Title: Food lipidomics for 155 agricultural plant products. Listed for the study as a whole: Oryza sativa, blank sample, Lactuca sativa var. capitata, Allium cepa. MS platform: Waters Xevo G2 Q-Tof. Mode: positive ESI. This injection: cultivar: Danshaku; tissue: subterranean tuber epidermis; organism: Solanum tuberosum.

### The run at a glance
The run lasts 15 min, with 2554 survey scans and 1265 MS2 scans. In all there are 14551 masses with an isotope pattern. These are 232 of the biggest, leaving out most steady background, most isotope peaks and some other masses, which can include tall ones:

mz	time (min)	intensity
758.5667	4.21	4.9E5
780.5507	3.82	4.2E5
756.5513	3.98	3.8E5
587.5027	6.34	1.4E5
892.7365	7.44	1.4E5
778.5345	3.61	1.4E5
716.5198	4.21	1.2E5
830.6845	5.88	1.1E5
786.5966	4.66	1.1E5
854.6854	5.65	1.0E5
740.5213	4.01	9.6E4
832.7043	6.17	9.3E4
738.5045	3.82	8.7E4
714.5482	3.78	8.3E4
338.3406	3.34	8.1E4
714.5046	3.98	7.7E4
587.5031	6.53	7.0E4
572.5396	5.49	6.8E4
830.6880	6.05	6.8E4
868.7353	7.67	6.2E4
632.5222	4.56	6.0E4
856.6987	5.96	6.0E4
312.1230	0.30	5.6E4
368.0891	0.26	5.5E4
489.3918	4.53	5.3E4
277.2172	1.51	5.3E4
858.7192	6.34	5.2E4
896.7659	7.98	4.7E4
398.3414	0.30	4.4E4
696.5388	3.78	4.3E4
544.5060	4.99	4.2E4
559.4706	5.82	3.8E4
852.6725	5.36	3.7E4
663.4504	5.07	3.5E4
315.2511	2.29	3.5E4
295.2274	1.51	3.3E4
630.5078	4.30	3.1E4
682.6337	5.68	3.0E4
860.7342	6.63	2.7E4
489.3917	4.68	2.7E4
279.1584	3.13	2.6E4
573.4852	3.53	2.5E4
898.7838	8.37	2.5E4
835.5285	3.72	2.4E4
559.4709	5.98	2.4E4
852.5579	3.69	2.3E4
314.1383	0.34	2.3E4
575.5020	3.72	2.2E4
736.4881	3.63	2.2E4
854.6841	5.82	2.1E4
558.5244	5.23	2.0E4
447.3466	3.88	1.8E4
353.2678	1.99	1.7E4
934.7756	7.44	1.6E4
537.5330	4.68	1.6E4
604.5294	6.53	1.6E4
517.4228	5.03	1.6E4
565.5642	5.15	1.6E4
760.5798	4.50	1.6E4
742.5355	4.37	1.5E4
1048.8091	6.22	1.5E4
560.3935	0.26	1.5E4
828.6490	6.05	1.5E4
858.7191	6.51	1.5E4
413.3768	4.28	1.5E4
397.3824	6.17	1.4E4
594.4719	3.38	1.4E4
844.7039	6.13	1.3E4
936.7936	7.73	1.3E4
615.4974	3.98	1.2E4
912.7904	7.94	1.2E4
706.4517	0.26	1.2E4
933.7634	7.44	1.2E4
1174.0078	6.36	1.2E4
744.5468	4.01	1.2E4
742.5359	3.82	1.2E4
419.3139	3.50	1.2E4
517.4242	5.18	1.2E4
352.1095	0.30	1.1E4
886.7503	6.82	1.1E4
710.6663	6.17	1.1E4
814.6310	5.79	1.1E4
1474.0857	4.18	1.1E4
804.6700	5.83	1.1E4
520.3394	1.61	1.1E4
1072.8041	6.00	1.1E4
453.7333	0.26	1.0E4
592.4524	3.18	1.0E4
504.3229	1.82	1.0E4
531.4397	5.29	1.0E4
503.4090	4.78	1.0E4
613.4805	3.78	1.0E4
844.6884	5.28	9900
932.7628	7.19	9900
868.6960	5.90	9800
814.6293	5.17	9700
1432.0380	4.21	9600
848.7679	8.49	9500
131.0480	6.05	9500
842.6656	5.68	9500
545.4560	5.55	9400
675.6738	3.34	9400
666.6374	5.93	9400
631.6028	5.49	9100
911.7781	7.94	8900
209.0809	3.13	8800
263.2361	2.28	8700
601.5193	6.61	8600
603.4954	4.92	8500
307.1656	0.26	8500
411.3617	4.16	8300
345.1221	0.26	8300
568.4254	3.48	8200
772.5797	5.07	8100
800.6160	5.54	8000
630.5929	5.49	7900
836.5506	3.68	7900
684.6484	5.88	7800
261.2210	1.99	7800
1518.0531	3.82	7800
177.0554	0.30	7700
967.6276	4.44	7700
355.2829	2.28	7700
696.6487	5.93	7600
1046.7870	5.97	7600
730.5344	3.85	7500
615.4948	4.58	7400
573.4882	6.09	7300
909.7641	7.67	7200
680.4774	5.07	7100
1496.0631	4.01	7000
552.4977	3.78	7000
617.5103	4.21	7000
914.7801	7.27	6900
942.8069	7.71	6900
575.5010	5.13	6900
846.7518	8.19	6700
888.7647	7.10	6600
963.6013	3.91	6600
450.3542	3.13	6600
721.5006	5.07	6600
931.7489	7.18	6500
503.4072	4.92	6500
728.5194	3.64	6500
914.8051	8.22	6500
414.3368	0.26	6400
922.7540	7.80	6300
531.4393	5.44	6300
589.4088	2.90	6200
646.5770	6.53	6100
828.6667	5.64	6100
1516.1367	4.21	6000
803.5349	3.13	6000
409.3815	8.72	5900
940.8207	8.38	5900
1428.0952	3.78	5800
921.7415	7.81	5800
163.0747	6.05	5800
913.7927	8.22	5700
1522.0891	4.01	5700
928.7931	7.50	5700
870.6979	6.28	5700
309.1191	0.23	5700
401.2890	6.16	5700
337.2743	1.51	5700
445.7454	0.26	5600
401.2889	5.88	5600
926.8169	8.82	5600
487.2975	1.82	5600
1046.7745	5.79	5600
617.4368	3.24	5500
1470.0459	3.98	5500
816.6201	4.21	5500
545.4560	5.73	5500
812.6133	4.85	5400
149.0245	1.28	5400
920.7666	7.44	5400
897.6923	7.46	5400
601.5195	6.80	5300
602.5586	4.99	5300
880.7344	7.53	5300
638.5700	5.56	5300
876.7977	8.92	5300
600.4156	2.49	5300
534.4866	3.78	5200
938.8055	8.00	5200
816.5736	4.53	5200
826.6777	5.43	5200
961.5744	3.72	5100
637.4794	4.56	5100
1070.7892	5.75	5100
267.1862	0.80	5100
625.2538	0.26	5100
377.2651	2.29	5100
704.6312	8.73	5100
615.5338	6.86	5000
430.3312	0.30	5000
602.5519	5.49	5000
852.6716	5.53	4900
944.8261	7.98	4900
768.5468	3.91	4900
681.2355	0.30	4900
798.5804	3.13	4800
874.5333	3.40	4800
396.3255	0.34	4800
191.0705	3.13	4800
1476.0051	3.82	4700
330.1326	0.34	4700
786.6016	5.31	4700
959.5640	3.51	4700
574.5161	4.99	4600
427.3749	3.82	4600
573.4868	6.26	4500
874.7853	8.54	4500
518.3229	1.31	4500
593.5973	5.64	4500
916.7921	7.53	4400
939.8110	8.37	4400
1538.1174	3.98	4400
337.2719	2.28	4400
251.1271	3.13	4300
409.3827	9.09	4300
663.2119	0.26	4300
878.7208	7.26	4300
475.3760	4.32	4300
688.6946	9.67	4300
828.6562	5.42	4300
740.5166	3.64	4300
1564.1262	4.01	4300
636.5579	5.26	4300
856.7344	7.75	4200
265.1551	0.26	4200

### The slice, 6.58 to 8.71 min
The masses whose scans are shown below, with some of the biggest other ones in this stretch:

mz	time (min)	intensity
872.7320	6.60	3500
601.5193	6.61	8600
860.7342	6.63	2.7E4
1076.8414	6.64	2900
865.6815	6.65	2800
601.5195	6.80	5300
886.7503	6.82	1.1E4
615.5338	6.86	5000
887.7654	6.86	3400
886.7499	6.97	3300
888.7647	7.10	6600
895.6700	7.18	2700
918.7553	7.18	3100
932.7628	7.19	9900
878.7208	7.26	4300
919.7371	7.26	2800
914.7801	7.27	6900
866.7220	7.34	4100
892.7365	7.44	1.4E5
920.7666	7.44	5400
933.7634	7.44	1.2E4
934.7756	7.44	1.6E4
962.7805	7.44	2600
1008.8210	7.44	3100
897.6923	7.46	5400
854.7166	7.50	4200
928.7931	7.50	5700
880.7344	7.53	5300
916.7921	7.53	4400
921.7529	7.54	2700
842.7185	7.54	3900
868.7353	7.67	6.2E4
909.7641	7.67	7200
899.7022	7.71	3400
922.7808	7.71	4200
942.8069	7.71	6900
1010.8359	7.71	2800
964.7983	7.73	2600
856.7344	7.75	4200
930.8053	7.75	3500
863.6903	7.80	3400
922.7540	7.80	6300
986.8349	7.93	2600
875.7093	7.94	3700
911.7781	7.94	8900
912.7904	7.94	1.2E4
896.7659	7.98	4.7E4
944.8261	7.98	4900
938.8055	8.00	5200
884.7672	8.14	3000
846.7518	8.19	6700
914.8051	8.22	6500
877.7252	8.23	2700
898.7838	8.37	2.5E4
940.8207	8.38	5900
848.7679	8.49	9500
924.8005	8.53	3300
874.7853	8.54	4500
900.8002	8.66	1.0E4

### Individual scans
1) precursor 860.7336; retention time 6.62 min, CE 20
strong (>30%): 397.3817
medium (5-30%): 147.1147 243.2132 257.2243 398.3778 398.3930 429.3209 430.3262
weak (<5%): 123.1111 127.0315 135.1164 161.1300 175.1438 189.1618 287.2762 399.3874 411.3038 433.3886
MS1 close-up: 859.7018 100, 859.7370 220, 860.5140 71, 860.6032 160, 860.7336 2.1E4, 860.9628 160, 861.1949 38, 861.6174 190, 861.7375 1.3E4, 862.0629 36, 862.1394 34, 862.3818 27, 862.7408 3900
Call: [M+NH4]+ of C53H94O7: CCCCCCCCCCCCCCCCCC(=O)OCC1OC(OC2CCC3(C)C(=CCC4C3CCC3(C)C(C(C)CCC(CC)C(C)C)CCC43)C2)C(O)C(O)C1O, or an isomer much like it. (p = 0.92). Likely class: Steroids and steroid derivatives.
Peak assignments:
- 429.3209 C24H45O6+
- 398.3778 C28H48N+
- 397.3817 C29H49+
- 257.2243 C19H29+
- 243.2132 C18H27+
Candidates for C53H94O7 [M+NH4]+, with the chance of each:
- CCCCCCCCCCCCCCCCCC(=O)OCC1OC(OC2CCC3(C)C(=CCC4C3CCC3(C)C(C(C)CCC(CC)C(C)C)CCC43)C2)C(O)C(O)C1O: 16%
- CCCCCCCCCCCCCCCCCC(=O)OC1C(CO)OC(OC2CCC3(C)C(=CCC4C3CCC3(C)C(C(C)CCC(CC)C(C)C)CCC43)C2)C(O)C1O (in silico): 3%
- not listed: 81%

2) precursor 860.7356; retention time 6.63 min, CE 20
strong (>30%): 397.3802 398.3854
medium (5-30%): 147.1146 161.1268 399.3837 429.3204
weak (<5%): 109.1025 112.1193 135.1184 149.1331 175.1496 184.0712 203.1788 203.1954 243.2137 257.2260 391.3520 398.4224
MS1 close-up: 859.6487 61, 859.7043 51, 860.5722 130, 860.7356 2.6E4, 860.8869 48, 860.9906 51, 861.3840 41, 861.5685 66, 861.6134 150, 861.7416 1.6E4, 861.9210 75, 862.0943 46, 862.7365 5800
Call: Ion C53H98NO7+, likely [M+NH4]+ of C53H94O7; structure open. (p = 0.96). Likely class: Steroids and steroid derivatives.
Peak assignments:
- 429.3204 C24H45O6+
- 397.3802 C29H49+
- 135.1184 C10H15+

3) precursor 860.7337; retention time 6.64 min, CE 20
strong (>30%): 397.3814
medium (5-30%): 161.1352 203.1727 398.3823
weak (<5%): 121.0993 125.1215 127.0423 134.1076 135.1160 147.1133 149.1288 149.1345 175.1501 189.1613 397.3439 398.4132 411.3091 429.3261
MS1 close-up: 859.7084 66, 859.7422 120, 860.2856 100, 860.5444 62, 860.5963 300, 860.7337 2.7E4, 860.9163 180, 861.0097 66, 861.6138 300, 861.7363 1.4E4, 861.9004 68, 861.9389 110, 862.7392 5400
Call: [M+NH4]+ of C53H94O7; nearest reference C(CC(CC)C(C)C)C(C)C1CCC2C3CC=C4CC(OC5OC(COC(=O)CCCCCCCCCCCCCCCCC)C(O)C(O)C5O)CCC4(C)C3CCC12C, or a close isomer. Branching and double-bond position are not determined by this spectrum. Class: Steroids and steroid derivatives.
Peak assignments:
- 397.3814 C29H49+
- 175.1501 C13H19+
- 135.1160 C10H15+

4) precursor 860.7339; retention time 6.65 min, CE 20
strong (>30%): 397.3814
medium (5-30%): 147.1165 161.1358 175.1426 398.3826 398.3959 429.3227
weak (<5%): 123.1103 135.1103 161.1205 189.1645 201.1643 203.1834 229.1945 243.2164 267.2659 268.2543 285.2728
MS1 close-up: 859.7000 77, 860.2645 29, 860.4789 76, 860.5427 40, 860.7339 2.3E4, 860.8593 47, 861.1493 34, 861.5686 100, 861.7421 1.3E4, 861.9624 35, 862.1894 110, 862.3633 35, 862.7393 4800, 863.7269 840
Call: Composition C53H98NO7+; not identified further. (p = 0.99). Likely class: Steroids and steroid derivatives.
Peak assignments:
- 429.3227 C24H45O6+
- 398.3959 C25H52NO2+
- 397.3814 C29H49+
- 229.1945 C17H25+
- 147.1165 C11H15+

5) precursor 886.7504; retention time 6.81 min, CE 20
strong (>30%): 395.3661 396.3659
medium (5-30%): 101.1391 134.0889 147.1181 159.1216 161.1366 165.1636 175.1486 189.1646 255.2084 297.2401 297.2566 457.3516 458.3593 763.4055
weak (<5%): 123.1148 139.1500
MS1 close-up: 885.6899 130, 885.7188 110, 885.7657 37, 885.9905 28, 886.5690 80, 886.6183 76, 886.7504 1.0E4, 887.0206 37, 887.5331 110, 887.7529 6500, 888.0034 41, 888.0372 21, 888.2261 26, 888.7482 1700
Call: Composition C55H100NO7+; not identified further. (p = 0.95). Likely class: Steroids and steroid derivatives.
Peak assignments:
- 396.3659 C28H46N+
- 395.3661 C29H47+
- 297.2566 C22H33+
- 297.2401 C18H33O3+
- 255.2084 C19H27+
- 189.1646 C14H21+
- 175.1486 C13H19+
- 165.1636 C12H21+
- 147.1181 C11H15+

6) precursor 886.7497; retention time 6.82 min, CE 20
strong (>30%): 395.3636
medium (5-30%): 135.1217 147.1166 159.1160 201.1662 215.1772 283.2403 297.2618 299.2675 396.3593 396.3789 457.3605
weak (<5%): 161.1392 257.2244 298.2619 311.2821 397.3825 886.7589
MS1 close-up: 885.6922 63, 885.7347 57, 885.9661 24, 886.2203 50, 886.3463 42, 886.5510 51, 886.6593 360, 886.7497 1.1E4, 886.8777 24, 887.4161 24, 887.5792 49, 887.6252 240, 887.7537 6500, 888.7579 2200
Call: [M+NH4]+ of C55H96O7; probably CCCCCCCCCCCCCCCCCCCC(=O)OCC1OC(OC2CCC3(C)C(=CCC4C3CCC3(C)C(C(C)C=CC(CC)C(C)C)CCC43)C2)C(O)C(O)C1O or a near isomer. (p = 0.79). Likely class: Steroids and steroid derivatives.
Peak assignments:
- 886.7589 precursor
- 395.3636 C29H47+
- 283.2403 C21H31+
- 257.2244 C19H29+
- 215.1772 C16H23+
- 159.1160 C12H15+
- 147.1166 C11H15+
Candidates for C55H96O7 [M+NH4]+, with the chance of each:
- CCCCCCCCCCCCCCCCCCCC(=O)OCC1OC(OC2CCC3(C)C(=CCC4C3CCC3(C)C(C(C)C=CC(CC)C(C)C)CCC43)C2)C(O)C(O)C1O: 45%
- not listed: 55%

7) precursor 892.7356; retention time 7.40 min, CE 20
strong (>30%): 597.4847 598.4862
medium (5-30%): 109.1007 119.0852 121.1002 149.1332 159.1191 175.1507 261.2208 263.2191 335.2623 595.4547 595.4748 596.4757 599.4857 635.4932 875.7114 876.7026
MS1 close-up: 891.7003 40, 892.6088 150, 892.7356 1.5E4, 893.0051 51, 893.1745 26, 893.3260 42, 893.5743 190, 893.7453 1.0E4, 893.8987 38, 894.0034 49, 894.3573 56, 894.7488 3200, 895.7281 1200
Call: Composition C57H98NO6+; not identified further. (p = 0.99). Likely class: Glycerolipids.
Peak assignments:
- 876.7026 C56H94NO6+ (loss of CH4)
- 875.7114 C57H95O6+ (loss of NH3)
- 597.4847 C39H65O4+
- 595.4748 C39H63O4+
- 263.2191 C14H31O4+
- 261.2208 C18H29O+
- 149.1332 C11H17+
- 121.1002 C9H13+
- 119.0852 C9H11+
- 109.1007 C8H13+

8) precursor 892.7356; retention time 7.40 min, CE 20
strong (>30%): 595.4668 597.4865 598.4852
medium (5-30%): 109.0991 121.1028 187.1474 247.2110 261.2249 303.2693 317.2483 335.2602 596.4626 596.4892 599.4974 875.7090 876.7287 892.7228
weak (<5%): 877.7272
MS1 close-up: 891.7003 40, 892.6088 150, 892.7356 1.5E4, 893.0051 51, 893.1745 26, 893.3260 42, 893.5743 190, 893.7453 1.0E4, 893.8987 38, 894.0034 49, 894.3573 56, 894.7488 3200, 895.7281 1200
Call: Composition C57H98NO6+; not identified further. (p = 0.99). Likely class: Glycerolipids.
Peak assignments:
- 875.7090 C57H95O6+ (loss of NH3)
- 599.4974 C39H67O4+
- 598.4852 C38H64NO4+
- 597.4865 C39H65O4+
- 596.4892 C35H66NO6+
- 596.4626 C38H62NO4+
- 595.4668 C39H63O4+
- 335.2602 C21H35O3+
- 317.2483 C21H33O2+
- 303.2693 C21H35O+
- 187.1474 C14H19+
- 121.1028 C9H13+

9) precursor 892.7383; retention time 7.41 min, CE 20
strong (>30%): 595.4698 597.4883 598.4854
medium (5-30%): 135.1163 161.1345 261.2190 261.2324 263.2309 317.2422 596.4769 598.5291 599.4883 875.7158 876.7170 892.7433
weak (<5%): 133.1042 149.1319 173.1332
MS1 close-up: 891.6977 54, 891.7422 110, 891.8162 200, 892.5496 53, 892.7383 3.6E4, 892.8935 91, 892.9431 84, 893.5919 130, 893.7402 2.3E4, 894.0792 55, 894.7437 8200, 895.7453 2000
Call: Composition C57H98NO6+; not identified further. (p = 0.99). Likely class: Glycerolipids.
Peak assignments:
- 892.7433 precursor
- 875.7158 C57H95O6+ (loss of NH3)
- 598.5291 C43H68N+
- 598.4854 C38H64NO4+
- 597.4883 C39H65O4+
- 595.4698 C39H63O4+
- 261.2190 C18H29O+
- 173.1332 C13H17+
- 149.1319 C11H17+
- 135.1163 C10H15+

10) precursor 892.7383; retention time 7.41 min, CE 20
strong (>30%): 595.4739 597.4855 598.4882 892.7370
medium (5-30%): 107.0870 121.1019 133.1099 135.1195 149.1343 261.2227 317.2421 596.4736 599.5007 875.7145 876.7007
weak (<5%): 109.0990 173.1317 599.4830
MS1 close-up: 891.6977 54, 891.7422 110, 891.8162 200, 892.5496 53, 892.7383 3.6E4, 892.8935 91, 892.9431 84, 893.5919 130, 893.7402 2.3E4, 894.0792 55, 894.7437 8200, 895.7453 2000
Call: Composition C57H98NO6+; not identified further. (p = 0.99). Likely class: Glycerolipids.
Peak assignments:
- 892.7370 precursor
- 876.7007 C56H94NO6+ (loss of CH4)
- 875.7145 C57H95O6+ (loss of NH3)
- 599.5007 C39H67O4+
- 597.4855 C39H65O4+
- 596.4736 C38H62NO4+
- 595.4739 C39H63O4+
- 261.2227 C18H29O+
- 149.1343 C11H17+
- 121.1019 C9H13+
- 107.0870 C8H11+

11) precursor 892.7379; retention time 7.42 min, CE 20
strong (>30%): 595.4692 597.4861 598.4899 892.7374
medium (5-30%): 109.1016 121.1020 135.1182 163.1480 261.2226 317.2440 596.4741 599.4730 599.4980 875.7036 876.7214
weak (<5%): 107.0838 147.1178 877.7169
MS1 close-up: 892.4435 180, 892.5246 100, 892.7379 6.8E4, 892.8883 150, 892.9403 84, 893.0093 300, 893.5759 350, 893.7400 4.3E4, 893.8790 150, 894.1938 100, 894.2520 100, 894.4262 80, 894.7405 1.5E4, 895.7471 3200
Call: Composition C57H98NO6+; not identified further. (p = 0.99). Likely class: Glycerolipids.
Peak assignments:
- 892.7374 precursor
- 599.4980 C39H67O4+
- 599.4730 C38H63O5+
- 597.4861 C39H65O4+
- 595.4692 C39H63O4+
- 317.2440 C21H33O2+
- 261.2226 C18H29O+
- 163.1480 C12H19+
- 147.1178 C11H15+
- 135.1182 C10H15+
- 121.1020 C9H13+
- 109.1016 C8H13+
- 107.0838 C8H11+

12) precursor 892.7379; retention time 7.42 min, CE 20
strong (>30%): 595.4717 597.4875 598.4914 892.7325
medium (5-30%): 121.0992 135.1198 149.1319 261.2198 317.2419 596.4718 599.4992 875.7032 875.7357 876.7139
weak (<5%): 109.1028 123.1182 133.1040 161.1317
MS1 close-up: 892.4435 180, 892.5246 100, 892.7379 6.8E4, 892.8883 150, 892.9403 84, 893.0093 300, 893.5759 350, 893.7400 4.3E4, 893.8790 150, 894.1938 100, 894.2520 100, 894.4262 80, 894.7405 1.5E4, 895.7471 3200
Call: Composition C57H98NO6+; not identified further. (p = 0.99). Likely class: Glycerolipids.
Peak assignments:
- 892.7325 precursor
- 876.7139 C56H94NO6+ (loss of CH4)
- 599.4992 C39H67O4+
- 597.4875 C39H65O4+
- 596.4718 C38H62NO4+
- 595.4717 C39H63O4+
- 261.2198 C18H29O+
- 161.1317 C12H17+
- 149.1319 C11H17+
- 123.1182 C9H15+
- 109.1028 C8H13+

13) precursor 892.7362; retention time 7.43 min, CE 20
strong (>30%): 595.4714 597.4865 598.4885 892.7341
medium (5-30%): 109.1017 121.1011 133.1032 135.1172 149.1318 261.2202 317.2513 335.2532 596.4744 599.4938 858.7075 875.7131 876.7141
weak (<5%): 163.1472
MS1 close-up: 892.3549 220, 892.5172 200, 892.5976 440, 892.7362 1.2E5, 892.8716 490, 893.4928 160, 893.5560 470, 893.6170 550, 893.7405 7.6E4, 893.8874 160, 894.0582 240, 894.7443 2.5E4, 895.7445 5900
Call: Composition C57H98NO6+; not identified further. (p = 0.99). Likely class: Glycerolipids.
Peak assignments:
- 892.7341 precursor
- 876.7141 C56H94NO6+ (loss of CH4)
- 875.7131 C57H95O6+ (loss of NH3)
- 597.4865 C39H65O4+
- 595.4714 C39H63O4+
- 261.2202 C18H29O+
- 163.1472 C12H19+
- 149.1318 C11H17+
- 135.1172 C10H15+
- 121.1011 C9H13+
- 109.1017 C8H13+

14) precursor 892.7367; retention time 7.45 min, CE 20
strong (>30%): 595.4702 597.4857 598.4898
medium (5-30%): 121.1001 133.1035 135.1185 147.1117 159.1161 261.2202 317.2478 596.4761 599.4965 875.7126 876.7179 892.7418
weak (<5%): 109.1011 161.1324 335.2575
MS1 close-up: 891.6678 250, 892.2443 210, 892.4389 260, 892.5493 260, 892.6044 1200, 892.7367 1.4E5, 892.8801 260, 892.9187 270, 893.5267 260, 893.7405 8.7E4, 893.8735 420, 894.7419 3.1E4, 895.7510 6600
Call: Composition C57H98NO6+; not identified further. (p = 0.99). Likely class: Glycerolipids.
Peak assignments:
- 892.7418 precursor
- 875.7126 C57H95O6+ (loss of NH3)
- 597.4857 C39H65O4+
- 595.4702 C39H63O4+
- 335.2575 C21H35O3+
- 317.2478 C21H33O2+
- 261.2202 C18H29O+
- 161.1324 C12H17+
- 159.1161 C12H15+
- 135.1185 C10H15+
- 121.1001 C9H13+
- 109.1011 C8H13+

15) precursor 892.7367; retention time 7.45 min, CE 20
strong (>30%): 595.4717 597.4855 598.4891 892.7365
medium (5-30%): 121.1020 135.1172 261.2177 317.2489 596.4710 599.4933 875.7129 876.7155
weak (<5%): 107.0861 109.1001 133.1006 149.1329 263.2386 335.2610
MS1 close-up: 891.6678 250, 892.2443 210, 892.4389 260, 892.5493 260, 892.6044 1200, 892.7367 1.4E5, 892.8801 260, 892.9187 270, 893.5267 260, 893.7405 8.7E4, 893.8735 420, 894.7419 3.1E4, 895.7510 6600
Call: Composition C57H98NO6+; not identified further. (p = 0.99). Likely class: Glycerolipids.
Peak assignments:
- 892.7365 precursor
- 876.7155 C56H94NO6+ (loss of CH4)
- 875.7129 C57H95O6+ (loss of NH3)
- 597.4855 C39H65O4+
- 596.4710 C38H62NO4+
- 595.4717 C39H63O4+
- 317.2489 C21H33O2+
- 263.2386 C18H31O+
- 149.1329 C11H17+
- 135.1172 C10H15+
- 121.1020 C9H13+
- 109.1001 C8H13+
- 107.0861 C8H11+

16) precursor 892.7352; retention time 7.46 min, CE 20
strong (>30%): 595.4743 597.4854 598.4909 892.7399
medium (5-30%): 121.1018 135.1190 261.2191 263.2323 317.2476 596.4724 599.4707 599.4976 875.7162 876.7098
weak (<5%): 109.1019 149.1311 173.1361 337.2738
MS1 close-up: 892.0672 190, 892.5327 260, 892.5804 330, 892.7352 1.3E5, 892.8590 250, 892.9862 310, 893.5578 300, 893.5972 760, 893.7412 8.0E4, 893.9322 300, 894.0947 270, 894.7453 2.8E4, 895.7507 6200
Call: Composition C57H98NO6+; not identified further. (p = 0.99). Likely class: Glycerolipids.
Peak assignments:
- 892.7399 precursor
- 876.7098 C56H94NO6+ (loss of CH4)
- 875.7162 C57H95O6+ (loss of NH3)
- 599.4976 C39H67O4+
- 599.4707 C38H63O5+
- 597.4854 C39H65O4+
- 596.4724 C38H62NO4+
- 595.4743 C39H63O4+
- 337.2738 C21H37O3+
- 317.2476 C21H33O2+
- 261.2191 C18H29O+
- 149.1311 C11H17+
- 121.1018 C9H13+

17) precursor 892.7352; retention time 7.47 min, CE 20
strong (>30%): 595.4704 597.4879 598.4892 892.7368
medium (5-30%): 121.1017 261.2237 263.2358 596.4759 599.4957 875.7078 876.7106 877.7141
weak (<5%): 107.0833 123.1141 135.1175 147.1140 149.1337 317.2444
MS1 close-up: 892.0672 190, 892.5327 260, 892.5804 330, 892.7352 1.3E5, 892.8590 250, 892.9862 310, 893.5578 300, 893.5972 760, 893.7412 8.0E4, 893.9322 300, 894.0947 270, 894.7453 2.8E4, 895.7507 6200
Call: Composition C57H98NO6+; not identified further. (p = 0.99). Likely class: Glycerolipids.
Peak assignments:
- 892.7368 precursor
- 876.7106 C56H94NO6+ (loss of CH4)
- 875.7078 C57H95O6+ (loss of NH3)
- 597.4879 C39H65O4+
- 595.4704 C39H63O4+
- 263.2358 C18H31O+
- 261.2237 C18H29O+
- 149.1337 C11H17+
- 135.1175 C10H15+
- 121.1017 C9H13+

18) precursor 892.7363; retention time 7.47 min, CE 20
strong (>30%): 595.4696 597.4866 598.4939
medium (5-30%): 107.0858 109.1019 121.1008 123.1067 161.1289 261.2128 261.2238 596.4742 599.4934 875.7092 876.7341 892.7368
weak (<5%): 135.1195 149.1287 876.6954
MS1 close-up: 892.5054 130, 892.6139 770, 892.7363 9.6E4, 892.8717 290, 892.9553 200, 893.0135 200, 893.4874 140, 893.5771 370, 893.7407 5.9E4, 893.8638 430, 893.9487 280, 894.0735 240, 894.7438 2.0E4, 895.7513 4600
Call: triacylglycerol; TG 54:8; C57H94O6; [M+NH4]+.
Peak assignments:
- 892.7368 precursor
- 875.7092 C57H95O6+ (loss of NH3)
- 597.4866 C39H65O4+
- 595.4696 C39H63O4+
- 261.2238 C18H29O+
- 121.1008 C9H13+
- 109.1019 C8H13+
- 107.0858 C8H11+

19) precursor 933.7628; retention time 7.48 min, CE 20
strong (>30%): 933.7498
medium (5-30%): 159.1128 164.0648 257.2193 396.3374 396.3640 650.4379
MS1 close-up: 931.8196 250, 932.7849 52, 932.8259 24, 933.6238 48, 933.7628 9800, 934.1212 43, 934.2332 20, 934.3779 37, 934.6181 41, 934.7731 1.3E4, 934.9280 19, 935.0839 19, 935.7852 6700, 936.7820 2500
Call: Composition C59H101N2O6+; not identified further. Another ion of the same compound would help confirm this. (p = 0.91).
Peak assignments:
- 650.4379 C40H60NO6+
- 396.3640 C28H46N+
- 159.1128 C7H15N2O2+

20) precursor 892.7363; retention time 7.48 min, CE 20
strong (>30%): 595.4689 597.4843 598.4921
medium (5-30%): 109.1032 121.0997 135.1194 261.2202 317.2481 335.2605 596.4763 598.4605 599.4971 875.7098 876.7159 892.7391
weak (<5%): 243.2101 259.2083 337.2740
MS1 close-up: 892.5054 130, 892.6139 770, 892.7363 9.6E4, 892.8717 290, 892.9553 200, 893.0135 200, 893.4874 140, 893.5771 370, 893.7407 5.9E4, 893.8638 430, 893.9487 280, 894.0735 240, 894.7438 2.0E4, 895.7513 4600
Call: triacylglycerol; TG 54:8; C57H94O6; [M+NH4]+. Only the total of carbons and double bonds is known.
Peak assignments:
- 892.7391 precursor
- 876.7159 C56H94NO6+ (loss of CH4)
- 875.7098 C57H95O6+ (loss of NH3)
- 597.4843 C39H65O4+
- 595.4689 C39H63O4+
- 337.2740 C21H37O3+
- 317.2481 C21H33O2+
- 261.2202 C18H29O+
- 259.2083 C18H27O+
- 243.2101 C18H27+
- 121.0997 C9H13+

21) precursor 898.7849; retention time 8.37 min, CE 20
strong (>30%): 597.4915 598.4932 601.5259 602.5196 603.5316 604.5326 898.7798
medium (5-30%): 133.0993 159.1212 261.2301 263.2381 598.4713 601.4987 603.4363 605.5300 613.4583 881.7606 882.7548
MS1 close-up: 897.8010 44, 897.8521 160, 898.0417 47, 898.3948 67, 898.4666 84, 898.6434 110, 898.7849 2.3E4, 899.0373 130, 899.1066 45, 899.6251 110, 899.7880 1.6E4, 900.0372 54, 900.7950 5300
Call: Composition C57H104NO6+; not identified further. (p = 0.99). Likely class: Glycerolipids.
Peak assignments:
- 898.7798 precursor
- 882.7548 C56H100NO6+ (loss of CH4)
- 881.7606 C57H101O6+ (loss of NH3)
- 603.5316 C39H71O4+
- 602.5196 C38H68NO4+
- 597.4915 C39H65O4+
- 263.2381 C18H31O+

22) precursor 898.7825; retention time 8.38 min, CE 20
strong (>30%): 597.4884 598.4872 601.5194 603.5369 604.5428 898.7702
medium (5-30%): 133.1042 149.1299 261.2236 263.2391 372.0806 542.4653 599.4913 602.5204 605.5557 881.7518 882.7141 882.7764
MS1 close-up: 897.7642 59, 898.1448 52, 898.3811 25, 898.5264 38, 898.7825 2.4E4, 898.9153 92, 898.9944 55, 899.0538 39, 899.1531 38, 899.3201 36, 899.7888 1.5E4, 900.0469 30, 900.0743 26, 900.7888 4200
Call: Composition C57H104NO6+; not identified further. (p = 0.99). Likely class: Glycerolipids.
Peak assignments:
- 881.7518 C57H101O6+ (loss of NH3)
- 605.5557 C39H73O4+
- 603.5369 C39H71O4+
- 601.5194 C39H69O4+
- 598.4872 C38H64NO4+
- 597.4884 C39H65O4+
- 263.2391 C18H31O+
- 261.2236 C18H29O+

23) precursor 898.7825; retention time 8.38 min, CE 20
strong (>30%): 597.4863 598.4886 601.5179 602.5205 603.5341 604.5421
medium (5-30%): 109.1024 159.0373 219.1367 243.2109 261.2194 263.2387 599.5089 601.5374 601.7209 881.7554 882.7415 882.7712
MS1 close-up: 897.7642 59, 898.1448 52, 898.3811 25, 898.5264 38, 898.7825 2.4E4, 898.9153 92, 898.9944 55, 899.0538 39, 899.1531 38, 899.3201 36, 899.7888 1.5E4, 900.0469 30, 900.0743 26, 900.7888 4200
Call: Composition C57H104NO6+; not identified further. (p = 0.99). Likely class: Glycerolipids.
Peak assignments:
- 881.7554 C57H101O6+ (loss of NH3)
- 603.5341 C39H71O4+
- 602.5205 C38H68NO4+
- 601.5374 C36H73O6+
- 601.5179 C39H69O4+
- 599.5089 C39H67O4+
- 598.4886 C38H64NO4+
- 597.4863 C39H65O4+
- 263.2387 C18H31O+
- 261.2194 C18H29O+
- 243.2109 C18H27+
- 219.1367 C14H19O2+
- 109.1024 C8H13+

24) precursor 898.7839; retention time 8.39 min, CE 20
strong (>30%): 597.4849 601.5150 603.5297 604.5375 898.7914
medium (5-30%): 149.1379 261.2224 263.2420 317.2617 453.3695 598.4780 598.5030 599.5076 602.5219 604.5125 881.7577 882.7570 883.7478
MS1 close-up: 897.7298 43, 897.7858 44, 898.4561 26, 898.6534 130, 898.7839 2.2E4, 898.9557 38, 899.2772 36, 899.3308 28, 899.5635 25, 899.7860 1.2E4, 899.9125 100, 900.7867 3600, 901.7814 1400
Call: Lipid: TG 54:5 (C57H100O6, [M+NH4]+).
Peak assignments:
- 898.7914 precursor
- 882.7570 C56H100NO6+ (loss of CH4)
- 881.7577 C57H101O6+ (loss of NH3)
- 603.5297 C39H71O4+
- 601.5150 C39H69O4+
- 599.5076 C39H67O4+
- 598.5030 C35H68NO6+
- 598.4780 C38H64NO4+
- 597.4849 C39H65O4+
- 453.3695 C31H49O2+
- 261.2224 C18H29O+

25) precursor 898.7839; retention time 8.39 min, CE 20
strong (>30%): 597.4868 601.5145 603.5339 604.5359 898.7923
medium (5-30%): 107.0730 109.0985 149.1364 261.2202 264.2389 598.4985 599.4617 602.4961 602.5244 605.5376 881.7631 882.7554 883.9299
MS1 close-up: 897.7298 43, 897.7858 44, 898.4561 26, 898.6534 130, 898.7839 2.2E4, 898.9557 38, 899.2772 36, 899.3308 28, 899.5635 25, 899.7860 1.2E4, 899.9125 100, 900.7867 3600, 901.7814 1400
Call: Composition C57H104NO6+; not identified further. (p = 0.99). Likely class: Glycerolipids.
Peak assignments:
- 898.7923 precursor
- 882.7554 C56H100NO6+ (loss of CH4)
- 881.7631 C57H101O6+ (loss of NH3)
- 603.5339 C39H71O4+
- 601.5145 C39H69O4+
- 599.4617 C38H63O5+
- 598.4985 C35H68NO6+
- 597.4868 C39H65O4+
- 261.2202 C18H29O+

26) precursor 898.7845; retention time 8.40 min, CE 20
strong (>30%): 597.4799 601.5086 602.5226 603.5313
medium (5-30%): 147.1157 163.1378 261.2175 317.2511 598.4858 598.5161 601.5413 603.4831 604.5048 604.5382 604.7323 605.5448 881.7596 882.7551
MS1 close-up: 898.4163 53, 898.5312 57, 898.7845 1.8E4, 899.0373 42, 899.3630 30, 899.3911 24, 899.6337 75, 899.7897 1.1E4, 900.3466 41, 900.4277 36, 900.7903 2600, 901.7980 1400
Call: Composition C57H104NO6+; not identified further. (p = 0.99). Likely class: Glycerolipids.
Peak assignments:
- 882.7551 C56H100NO6+ (loss of CH4)
- 881.7596 C57H101O6+ (loss of NH3)
- 605.5448 C39H73O4+
- 603.5313 C39H71O4+
- 601.5413 C36H73O6+
- 598.5161 C39H68NO3+
- 317.2511 C21H33O2+
- 147.1157 C11H15+

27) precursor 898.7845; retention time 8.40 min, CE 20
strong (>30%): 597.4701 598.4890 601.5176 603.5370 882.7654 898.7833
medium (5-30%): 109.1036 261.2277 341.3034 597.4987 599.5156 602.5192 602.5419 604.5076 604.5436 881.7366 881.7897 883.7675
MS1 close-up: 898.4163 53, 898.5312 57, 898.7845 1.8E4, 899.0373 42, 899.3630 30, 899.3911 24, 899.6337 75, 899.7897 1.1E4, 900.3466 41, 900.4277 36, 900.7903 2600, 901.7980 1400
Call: Composition C57H104NO6+; not identified further. (p = 0.95). Likely class: Glycerolipids.
Peak assignments:
- 898.7833 precursor
- 603.5370 C39H71O4+
- 602.5419 C35H72NO6+
- 601.5176 C39H69O4+
- 598.4890 C38H64NO4+
- 341.3034 C21H41O3+

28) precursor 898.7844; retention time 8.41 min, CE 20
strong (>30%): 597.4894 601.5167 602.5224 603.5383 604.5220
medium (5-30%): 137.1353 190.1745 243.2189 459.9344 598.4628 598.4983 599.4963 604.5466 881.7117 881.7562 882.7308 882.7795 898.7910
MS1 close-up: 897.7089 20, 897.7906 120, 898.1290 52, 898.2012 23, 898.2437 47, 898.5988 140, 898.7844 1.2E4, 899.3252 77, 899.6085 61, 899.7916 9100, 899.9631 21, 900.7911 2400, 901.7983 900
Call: Composition C57H104NO6+; not identified further. (p = 0.98). Likely class: Glycerolipids.
Peak assignments:
- 898.7910 precursor
- 881.7562 C57H101O6+ (loss of NH3)
- 604.5466 C35H74NO6+
- 603.5383 C39H71O4+
- 601.5167 C39H69O4+
- 598.4983 C35H68NO6+
- 597.4894 C39H65O4+

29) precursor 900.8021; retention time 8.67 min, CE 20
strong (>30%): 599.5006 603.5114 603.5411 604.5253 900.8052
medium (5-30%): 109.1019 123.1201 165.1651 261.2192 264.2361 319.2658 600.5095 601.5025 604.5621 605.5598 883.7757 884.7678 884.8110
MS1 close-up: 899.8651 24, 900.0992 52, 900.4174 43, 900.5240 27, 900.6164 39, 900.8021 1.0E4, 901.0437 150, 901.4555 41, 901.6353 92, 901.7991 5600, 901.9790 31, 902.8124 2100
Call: Ion formula probably C57H106NO6+. (p = 0.88). Likely class: Glycerolipids.
Peak assignments:
- 900.8052 precursor
- 884.7678 C56H102NO6+ (loss of CH4)
- 883.7757 C57H103O6+ (loss of NH3)
- 604.5621 C39H74NO3+
- 604.5253 C38H70NO4+
- 599.5006 C39H67O4+
- 319.2658 C21H35O2+
- 261.2192 C18H29O+
- 165.1651 C12H21+
- 109.1019 C8H13+

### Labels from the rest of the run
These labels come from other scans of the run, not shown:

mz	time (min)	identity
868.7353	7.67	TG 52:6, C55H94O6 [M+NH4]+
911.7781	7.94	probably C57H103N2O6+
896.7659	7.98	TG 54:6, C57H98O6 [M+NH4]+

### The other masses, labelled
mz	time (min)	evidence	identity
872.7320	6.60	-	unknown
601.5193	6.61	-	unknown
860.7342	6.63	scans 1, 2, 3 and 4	CCCCCCCCCCCCCCCCCC(=O)OCC1OC(OC2CCC3(C)C(=CCC4C3CCC3(C)C(C(C)CCC(CC)C(C)C)CCC43)C2)C(O)C(O)C1O or an isomer, C53H94O7 [M+NH4]+
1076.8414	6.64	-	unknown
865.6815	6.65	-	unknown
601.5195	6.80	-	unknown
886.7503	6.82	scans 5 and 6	likely CCCCCCCCCCCCCCCCCCCC(=O)OCC1OC(OC2CCC3(C)C(=CCC4C3CCC3(C)C(C(C)C=CC(CC)C(C)C)CCC43)C2)C(O)C(O)C1O or an isomer, C55H96O7 [M+NH4]+
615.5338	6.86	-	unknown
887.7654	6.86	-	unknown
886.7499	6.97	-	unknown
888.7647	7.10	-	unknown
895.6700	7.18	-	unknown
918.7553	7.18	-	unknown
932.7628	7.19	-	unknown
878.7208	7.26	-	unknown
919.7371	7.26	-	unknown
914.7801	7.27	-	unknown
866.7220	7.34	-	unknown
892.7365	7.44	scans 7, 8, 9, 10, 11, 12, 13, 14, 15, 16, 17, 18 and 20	TG 54:8, C57H94O6 [M+NH4]+
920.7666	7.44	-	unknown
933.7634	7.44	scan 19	probably C59H101N2O6+
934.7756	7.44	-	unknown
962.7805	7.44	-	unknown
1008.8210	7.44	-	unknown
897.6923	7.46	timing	probably [M+Na]+ of the molecule that gives 892.7365 (TG 54:8)
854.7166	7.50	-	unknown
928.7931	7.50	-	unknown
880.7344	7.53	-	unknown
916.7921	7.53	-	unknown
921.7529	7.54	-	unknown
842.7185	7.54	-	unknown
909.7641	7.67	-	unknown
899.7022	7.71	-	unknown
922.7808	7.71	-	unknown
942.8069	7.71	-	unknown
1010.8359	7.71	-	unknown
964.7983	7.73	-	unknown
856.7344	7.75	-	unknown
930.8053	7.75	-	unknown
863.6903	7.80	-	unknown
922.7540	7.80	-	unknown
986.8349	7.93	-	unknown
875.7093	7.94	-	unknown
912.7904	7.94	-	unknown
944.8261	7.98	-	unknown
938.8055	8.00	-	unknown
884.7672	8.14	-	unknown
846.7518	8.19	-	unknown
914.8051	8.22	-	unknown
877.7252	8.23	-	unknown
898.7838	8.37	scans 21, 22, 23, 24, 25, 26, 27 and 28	TG 54:5, C57H100O6 [M+NH4]+
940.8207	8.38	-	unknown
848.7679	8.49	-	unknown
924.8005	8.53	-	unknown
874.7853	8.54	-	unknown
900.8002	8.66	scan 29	tentatively C57H106NO6+

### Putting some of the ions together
- At 7.44 min, 2 masses probably come from one molecule, TG 54:8 (C57H94O6): 892.7365 [M+NH4]+ and 897.6923 [M+Na]+.